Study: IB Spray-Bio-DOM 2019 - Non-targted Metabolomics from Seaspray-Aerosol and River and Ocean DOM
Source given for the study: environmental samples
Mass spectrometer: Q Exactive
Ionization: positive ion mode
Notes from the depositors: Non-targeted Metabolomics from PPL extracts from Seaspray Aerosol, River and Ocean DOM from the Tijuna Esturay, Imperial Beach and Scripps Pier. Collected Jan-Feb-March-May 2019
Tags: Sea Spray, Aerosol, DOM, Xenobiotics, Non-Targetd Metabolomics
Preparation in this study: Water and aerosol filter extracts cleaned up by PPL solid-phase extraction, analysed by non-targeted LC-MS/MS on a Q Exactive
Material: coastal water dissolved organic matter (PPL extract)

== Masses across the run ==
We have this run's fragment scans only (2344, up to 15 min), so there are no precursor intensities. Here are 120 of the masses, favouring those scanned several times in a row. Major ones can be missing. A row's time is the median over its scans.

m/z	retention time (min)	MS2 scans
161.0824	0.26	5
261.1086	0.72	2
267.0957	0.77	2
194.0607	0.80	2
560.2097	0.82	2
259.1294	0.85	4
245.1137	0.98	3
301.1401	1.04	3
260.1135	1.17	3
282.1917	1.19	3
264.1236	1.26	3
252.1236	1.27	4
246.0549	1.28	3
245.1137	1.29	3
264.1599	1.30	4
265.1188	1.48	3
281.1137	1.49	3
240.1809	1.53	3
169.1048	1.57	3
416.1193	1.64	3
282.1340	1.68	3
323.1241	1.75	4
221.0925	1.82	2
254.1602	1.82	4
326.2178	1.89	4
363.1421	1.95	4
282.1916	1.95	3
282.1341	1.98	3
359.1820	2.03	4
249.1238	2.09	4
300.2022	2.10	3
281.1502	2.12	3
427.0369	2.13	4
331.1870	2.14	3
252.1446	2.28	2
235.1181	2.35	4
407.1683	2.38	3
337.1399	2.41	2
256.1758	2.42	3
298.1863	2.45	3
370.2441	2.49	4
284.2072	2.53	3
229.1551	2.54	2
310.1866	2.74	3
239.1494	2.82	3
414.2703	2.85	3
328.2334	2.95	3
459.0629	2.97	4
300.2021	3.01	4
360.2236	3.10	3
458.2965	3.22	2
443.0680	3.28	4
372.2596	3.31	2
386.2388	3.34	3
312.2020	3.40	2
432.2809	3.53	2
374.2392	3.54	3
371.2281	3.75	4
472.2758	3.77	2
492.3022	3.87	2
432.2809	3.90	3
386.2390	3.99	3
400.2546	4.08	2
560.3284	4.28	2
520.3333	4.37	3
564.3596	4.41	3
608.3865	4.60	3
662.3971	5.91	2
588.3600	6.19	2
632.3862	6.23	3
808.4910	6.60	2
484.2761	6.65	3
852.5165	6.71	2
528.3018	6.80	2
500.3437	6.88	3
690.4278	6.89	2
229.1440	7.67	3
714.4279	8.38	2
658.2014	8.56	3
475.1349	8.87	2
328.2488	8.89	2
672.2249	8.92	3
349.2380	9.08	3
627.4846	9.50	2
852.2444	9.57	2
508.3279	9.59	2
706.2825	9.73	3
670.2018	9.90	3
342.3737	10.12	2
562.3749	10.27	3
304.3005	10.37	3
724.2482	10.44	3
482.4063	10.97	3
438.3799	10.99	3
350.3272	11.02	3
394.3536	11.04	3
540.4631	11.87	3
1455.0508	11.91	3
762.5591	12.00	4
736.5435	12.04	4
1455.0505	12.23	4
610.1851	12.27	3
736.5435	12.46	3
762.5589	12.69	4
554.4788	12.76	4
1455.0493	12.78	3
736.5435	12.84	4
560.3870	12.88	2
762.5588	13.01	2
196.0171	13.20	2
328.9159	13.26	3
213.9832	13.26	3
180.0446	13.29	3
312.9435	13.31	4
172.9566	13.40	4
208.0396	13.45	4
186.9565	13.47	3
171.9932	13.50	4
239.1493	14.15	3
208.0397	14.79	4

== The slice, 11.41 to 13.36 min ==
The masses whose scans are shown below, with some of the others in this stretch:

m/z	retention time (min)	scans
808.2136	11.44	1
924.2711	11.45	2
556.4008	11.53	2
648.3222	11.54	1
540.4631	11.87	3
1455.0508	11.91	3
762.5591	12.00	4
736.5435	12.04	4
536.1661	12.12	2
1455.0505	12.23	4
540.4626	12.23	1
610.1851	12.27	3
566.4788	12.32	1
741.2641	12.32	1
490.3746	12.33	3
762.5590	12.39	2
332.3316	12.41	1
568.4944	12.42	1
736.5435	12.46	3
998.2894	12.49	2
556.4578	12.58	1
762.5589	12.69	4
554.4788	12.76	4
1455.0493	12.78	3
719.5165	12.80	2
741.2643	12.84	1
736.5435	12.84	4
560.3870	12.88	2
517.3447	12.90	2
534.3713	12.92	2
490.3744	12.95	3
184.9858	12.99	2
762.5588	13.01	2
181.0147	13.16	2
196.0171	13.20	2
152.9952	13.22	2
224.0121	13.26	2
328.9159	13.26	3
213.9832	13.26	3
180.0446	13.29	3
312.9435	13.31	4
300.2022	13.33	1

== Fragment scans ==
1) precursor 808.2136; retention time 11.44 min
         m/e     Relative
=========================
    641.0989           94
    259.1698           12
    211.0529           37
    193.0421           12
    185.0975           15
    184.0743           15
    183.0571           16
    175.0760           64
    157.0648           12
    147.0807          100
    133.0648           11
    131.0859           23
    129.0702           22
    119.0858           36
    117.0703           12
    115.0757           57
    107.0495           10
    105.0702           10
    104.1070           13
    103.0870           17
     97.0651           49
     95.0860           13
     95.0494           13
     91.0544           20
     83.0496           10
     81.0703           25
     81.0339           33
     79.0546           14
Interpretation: By mass alone: 131.0859 C10H11+, 129.0702 C10H9+, 119.0858 C9H11+, 117.0703 C9H9+, 115.0757 C6H11O2+, 107.0495 C7H7O+, 105.0702 C8H9+, 104.1070 C5H14NO+, 103.0870 C4H11N2O+, 97.0651 C6H9O+, 95.0860 C7H11+, 95.0494 C6H7O+, 91.0544 C7H7+, 83.0496 C5H7O+, 81.0703 C6H9+, 81.0339 C5H5O+, 79.0546 C6H7+.

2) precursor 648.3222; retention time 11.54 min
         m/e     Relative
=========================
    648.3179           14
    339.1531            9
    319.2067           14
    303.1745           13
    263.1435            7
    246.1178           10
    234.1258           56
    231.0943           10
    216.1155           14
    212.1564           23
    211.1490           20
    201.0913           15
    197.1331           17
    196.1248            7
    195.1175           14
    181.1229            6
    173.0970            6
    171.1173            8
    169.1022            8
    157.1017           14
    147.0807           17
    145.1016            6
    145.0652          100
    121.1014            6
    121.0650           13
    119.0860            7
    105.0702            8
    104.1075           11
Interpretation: By mass alone: 171.1173 C13H15+, 157.1017 C12H13+, 145.1016 C11H13+, 121.1014 C9H13+, 121.0650 C8H9O+, 119.0860 C9H11+, 105.0702 C8H9+, 104.1075 C5H14NO+.

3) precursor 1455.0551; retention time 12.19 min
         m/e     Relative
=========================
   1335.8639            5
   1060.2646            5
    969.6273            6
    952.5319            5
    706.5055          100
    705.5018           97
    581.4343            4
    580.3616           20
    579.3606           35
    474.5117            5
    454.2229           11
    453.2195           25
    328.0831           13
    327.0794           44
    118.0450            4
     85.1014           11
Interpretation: Ion formula probably C92H146NO8P2+. This ion alone may not settle the call. Much of the strong signal is not assigned to this ion.

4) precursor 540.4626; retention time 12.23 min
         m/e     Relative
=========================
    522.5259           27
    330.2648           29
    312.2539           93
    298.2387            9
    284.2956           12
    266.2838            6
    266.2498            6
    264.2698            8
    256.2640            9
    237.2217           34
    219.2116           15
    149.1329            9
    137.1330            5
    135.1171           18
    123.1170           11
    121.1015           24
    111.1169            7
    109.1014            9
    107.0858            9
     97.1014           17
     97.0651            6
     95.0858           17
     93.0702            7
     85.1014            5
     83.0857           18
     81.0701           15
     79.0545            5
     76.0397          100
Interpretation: Composition C32H62NO5+; not identified further. Likely class: Carboxylic acids and derivatives.
Annotated peaks:
  330.2648 C18H36NO4+
  312.2539 C18H34NO3+
  298.2387 C17H32NO3+
  284.2956 C18H38NO+
  266.2838 C18H36N+
  264.2698 C18H34N+
  256.2640 C16H34NO+
  237.2217 C16H29O+
  219.2116 C16H27+
  149.1329 C11H17+
  137.1330 C10H17+
  135.1171 C10H15+
  123.1170 C9H15+
  121.1015 C9H13+
  111.1169 C8H15+
  109.1014 C8H13+
  107.0858 C8H11+
  97.1014 C7H13+
  97.0651 C6H9O+
  95.0858 C7H11+
  93.0702 C7H9+
  85.1014 C6H13+
  83.0857 C6H11+
  81.0701 C6H9+
  79.0545 C6H7+
  76.0397 C2H6NO2+

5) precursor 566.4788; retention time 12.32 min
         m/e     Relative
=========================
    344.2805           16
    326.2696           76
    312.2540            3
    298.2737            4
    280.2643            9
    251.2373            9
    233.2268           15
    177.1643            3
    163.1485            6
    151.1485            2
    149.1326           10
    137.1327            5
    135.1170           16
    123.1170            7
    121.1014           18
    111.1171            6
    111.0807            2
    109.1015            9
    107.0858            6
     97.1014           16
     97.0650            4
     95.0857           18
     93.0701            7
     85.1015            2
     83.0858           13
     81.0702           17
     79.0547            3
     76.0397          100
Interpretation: Composition C34H64NO5+; not identified further. Likely class: Carboxylic acids and derivatives.
Annotated peaks:
  344.2805 C19H38NO4+
  326.2696 C19H36NO3+
  298.2737 C18H36NO2+
  280.2643 C18H34NO+
  251.2373 C17H31O+
  233.2268 C17H29+
  163.1485 C12H19+
  149.1326 C11H17+
  137.1327 C10H17+
  135.1170 C10H15+
  123.1170 C9H15+
  121.1014 C9H13+
  111.1171 C8H15+
  109.1015 C8H13+
  107.0858 C8H11+
  97.1014 C7H13+
  97.0650 C6H9O+
  95.0857 C7H11+
  93.0701 C7H9+
  83.0858 C6H11+
  81.0702 C6H9+
  76.0397 C2H6NO2+

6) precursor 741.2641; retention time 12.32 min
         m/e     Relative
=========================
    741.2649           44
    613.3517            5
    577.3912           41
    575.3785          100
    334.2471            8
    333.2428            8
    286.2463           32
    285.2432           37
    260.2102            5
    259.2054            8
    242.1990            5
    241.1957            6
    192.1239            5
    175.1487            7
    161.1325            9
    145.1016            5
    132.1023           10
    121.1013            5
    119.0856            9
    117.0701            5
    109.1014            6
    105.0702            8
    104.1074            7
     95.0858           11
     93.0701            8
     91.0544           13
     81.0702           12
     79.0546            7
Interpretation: By mass alone: 161.1325 C12H17+, 145.1016 C11H13+, 132.1023 C6H14NO2+, 119.0856 C9H11+, 117.0701 C9H9+, 109.1014 C8H13+, 105.0702 C8H9+, 104.1074 C5H14NO+, 95.0858 C7H11+, 93.0701 C7H9+, 91.0544 C7H7+, 81.0702 C6H9+, 79.0546 C6H7+.

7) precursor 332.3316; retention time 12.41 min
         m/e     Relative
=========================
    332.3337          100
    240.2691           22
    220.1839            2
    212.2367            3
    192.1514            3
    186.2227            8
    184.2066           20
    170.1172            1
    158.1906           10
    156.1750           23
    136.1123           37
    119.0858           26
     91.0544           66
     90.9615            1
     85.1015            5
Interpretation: Composition C23H42N+; not identified further. Likely class: Benzene and substituted derivatives.
Annotated peaks:
  332.3337 C23H42N+ precursor
  240.2691 C16H34N+ (loss of C7H8)
  186.2227 C12H28N+
  184.2066 C12H26N+
  158.1906 C10H24N+
  156.1750 C10H22N+
  136.1123 C9H14N+
  119.0858 C9H11+
  91.0544 C7H7+
  85.1015 C6H13+

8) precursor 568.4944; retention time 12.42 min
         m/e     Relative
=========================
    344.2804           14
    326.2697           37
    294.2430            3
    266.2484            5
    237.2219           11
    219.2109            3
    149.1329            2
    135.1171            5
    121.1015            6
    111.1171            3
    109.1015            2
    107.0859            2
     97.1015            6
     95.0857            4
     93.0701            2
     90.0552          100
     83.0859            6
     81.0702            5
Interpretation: Composition C34H66NO5+; not identified further. Likely class: Carboxylic acids and derivatives.
Annotated peaks:
  344.2804 C19H38NO4+
  326.2697 C19H36NO3+
  266.2484 C17H32NO+
  237.2219 C16H29O+
  135.1171 C10H15+
  121.1015 C9H13+
  97.1015 C7H13+
  95.0857 C7H11+
  90.0552 C3H8NO2+
  83.0859 C6H11+
  81.0702 C6H9+

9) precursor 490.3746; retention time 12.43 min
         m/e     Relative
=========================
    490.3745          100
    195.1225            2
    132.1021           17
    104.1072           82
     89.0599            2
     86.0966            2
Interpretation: Composition C26H52NO7+; not identified further.
Annotated peaks:
  490.3745 C26H52NO7+ precursor
  132.1021 C6H14NO2+
  104.1072 C5H14NO+

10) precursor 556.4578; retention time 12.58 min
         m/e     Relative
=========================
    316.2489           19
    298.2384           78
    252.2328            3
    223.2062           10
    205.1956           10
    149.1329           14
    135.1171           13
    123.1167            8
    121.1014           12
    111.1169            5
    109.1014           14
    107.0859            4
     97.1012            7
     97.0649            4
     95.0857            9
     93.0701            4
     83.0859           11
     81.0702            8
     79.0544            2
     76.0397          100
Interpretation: Composition C32H62NO6+; not identified further. Likely class: Carboxylic acids and derivatives.
Annotated peaks:
  316.2489 C17H34NO4+
  298.2384 C17H32NO3+
  223.2062 C15H27O+
  205.1956 C15H25+
  149.1329 C11H17+
  135.1171 C10H15+
  123.1167 C9H15+
  121.1014 C9H13+
  111.1169 C8H15+
  109.1014 C8H13+
  107.0859 C8H11+
  97.1012 C7H13+
  95.0857 C7H11+
  83.0859 C6H11+
  81.0702 C6H9+
  76.0397 C2H6NO2+

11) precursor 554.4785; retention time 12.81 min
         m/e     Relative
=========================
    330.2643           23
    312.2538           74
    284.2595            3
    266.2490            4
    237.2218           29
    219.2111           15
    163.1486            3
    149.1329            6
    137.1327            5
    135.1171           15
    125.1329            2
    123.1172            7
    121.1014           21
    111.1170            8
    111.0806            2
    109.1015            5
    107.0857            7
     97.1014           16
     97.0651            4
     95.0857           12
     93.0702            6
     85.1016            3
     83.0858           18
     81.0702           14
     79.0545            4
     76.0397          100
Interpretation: Composition C33H64NO5+; not identified further. Likely class: Carboxylic acids and derivatives.
Annotated peaks:
  330.2643 C18H36NO4+
  312.2538 C18H34NO3+
  237.2218 C16H29O+
  219.2111 C16H27+
  149.1329 C11H17+
  137.1327 C10H17+
  135.1171 C10H15+
  123.1172 C9H15+
  121.1014 C9H13+
  111.1170 C8H15+
  109.1015 C8H13+
  107.0857 C8H11+
  97.1014 C7H13+
  95.0857 C7H11+
  93.0702 C7H9+
  83.0858 C6H11+
  81.0702 C6H9+
  76.0397 C2H6NO2+

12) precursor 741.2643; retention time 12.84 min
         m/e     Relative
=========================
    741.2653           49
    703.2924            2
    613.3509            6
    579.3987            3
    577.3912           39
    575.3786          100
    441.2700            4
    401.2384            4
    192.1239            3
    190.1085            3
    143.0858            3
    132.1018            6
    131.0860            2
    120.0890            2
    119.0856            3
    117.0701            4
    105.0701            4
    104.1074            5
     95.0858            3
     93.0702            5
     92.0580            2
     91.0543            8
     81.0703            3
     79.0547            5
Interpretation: By mass alone: 132.1018 C6H14NO2+, 104.1074 C5H14NO+, 93.0702 C7H9+, 91.0543 C7H7+, 79.0547 C6H7+.

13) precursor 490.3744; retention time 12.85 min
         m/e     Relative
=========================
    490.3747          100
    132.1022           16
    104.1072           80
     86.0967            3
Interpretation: Composition C26H52NO7+; not identified further.
Annotated peaks:
  490.3747 C26H52NO7+ precursor
  132.1022 C6H14NO2+
  104.1072 C5H14NO+

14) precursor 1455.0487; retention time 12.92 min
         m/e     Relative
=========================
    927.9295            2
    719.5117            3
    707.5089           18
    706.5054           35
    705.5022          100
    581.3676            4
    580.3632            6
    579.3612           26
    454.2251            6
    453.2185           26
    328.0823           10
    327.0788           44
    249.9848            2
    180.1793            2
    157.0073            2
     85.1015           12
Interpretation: Ion formula probably C92H146NO8P2+. This ion alone may not settle the call. Much of the strong signal is not assigned to this ion.

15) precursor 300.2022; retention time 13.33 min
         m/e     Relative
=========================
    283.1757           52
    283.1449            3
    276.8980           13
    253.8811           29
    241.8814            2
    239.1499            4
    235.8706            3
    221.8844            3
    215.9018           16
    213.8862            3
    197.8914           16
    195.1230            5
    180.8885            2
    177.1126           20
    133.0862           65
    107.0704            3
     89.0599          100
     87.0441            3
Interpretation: Best structure, with high confidence: Hexaethylene glycol, OCCOCCOCCOCCOCCOCCO (C12H26O7, [M+NH4]+). Likely class: Organooxygen compounds.
Chance of each structure for C12H26O7 [M+NH4]+:
  Hexaethylene glycol, OCCOCCOCCOCCOCCOCCO 0.95
  something else 0.05
Annotated peaks:
  283.1757 C12H27O7+ (loss of NH3)
  195.1230 C8H19O5+
  89.0599 C4H9O2+

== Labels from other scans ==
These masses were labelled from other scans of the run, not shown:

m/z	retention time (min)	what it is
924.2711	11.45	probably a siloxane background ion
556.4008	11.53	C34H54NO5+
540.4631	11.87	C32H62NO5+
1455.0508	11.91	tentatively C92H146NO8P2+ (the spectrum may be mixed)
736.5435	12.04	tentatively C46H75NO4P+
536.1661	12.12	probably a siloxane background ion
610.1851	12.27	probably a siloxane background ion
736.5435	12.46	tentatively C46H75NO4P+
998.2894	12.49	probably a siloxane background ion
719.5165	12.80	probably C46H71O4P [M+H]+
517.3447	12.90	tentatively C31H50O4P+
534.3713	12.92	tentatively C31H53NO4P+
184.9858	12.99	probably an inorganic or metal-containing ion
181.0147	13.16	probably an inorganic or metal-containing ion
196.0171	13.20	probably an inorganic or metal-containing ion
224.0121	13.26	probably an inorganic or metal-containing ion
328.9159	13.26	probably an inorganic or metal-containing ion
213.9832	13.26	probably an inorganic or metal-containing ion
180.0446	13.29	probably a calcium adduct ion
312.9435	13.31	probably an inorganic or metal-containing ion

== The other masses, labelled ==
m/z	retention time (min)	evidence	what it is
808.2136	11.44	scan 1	not assigned
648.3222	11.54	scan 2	not assigned
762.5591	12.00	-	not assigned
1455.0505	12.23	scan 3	tentatively C92H146NO8P2+ (the spectrum may be mixed)
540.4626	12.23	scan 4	C32H62NO5+
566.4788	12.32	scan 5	C34H64NO5+
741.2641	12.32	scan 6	not assigned
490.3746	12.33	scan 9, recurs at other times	C26H52NO7+ (perhaps background, or a peak's tail)
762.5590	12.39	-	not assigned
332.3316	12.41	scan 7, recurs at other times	C23H42N+ (perhaps background, or a peak's tail)
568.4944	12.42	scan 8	C34H66NO5+
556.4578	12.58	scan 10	C32H62NO6+
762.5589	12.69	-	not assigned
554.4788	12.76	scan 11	C33H64NO5+
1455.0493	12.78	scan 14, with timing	probably [2M+NH4]+ of the molecule that gives 719.5165 (C46H71O4P)
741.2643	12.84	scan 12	not assigned
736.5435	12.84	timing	probably [M+NH4]+ of the molecule that gives 719.5165 (C46H71O4P)
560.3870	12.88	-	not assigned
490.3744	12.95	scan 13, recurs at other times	C26H52NO7+ (perhaps background, or a peak's tail)
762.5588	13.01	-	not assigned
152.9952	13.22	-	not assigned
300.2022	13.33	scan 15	Hexaethylene glycol, C12H26O7 [M+NH4]+, usually a lab contaminant

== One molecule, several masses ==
- At 12.80 min, 3 masses probably come from one molecule, C46H71O4P: 719.5165 [M+H]+, 736.5435 [M+NH4]+ and 1455.0493 [2M+NH4]+.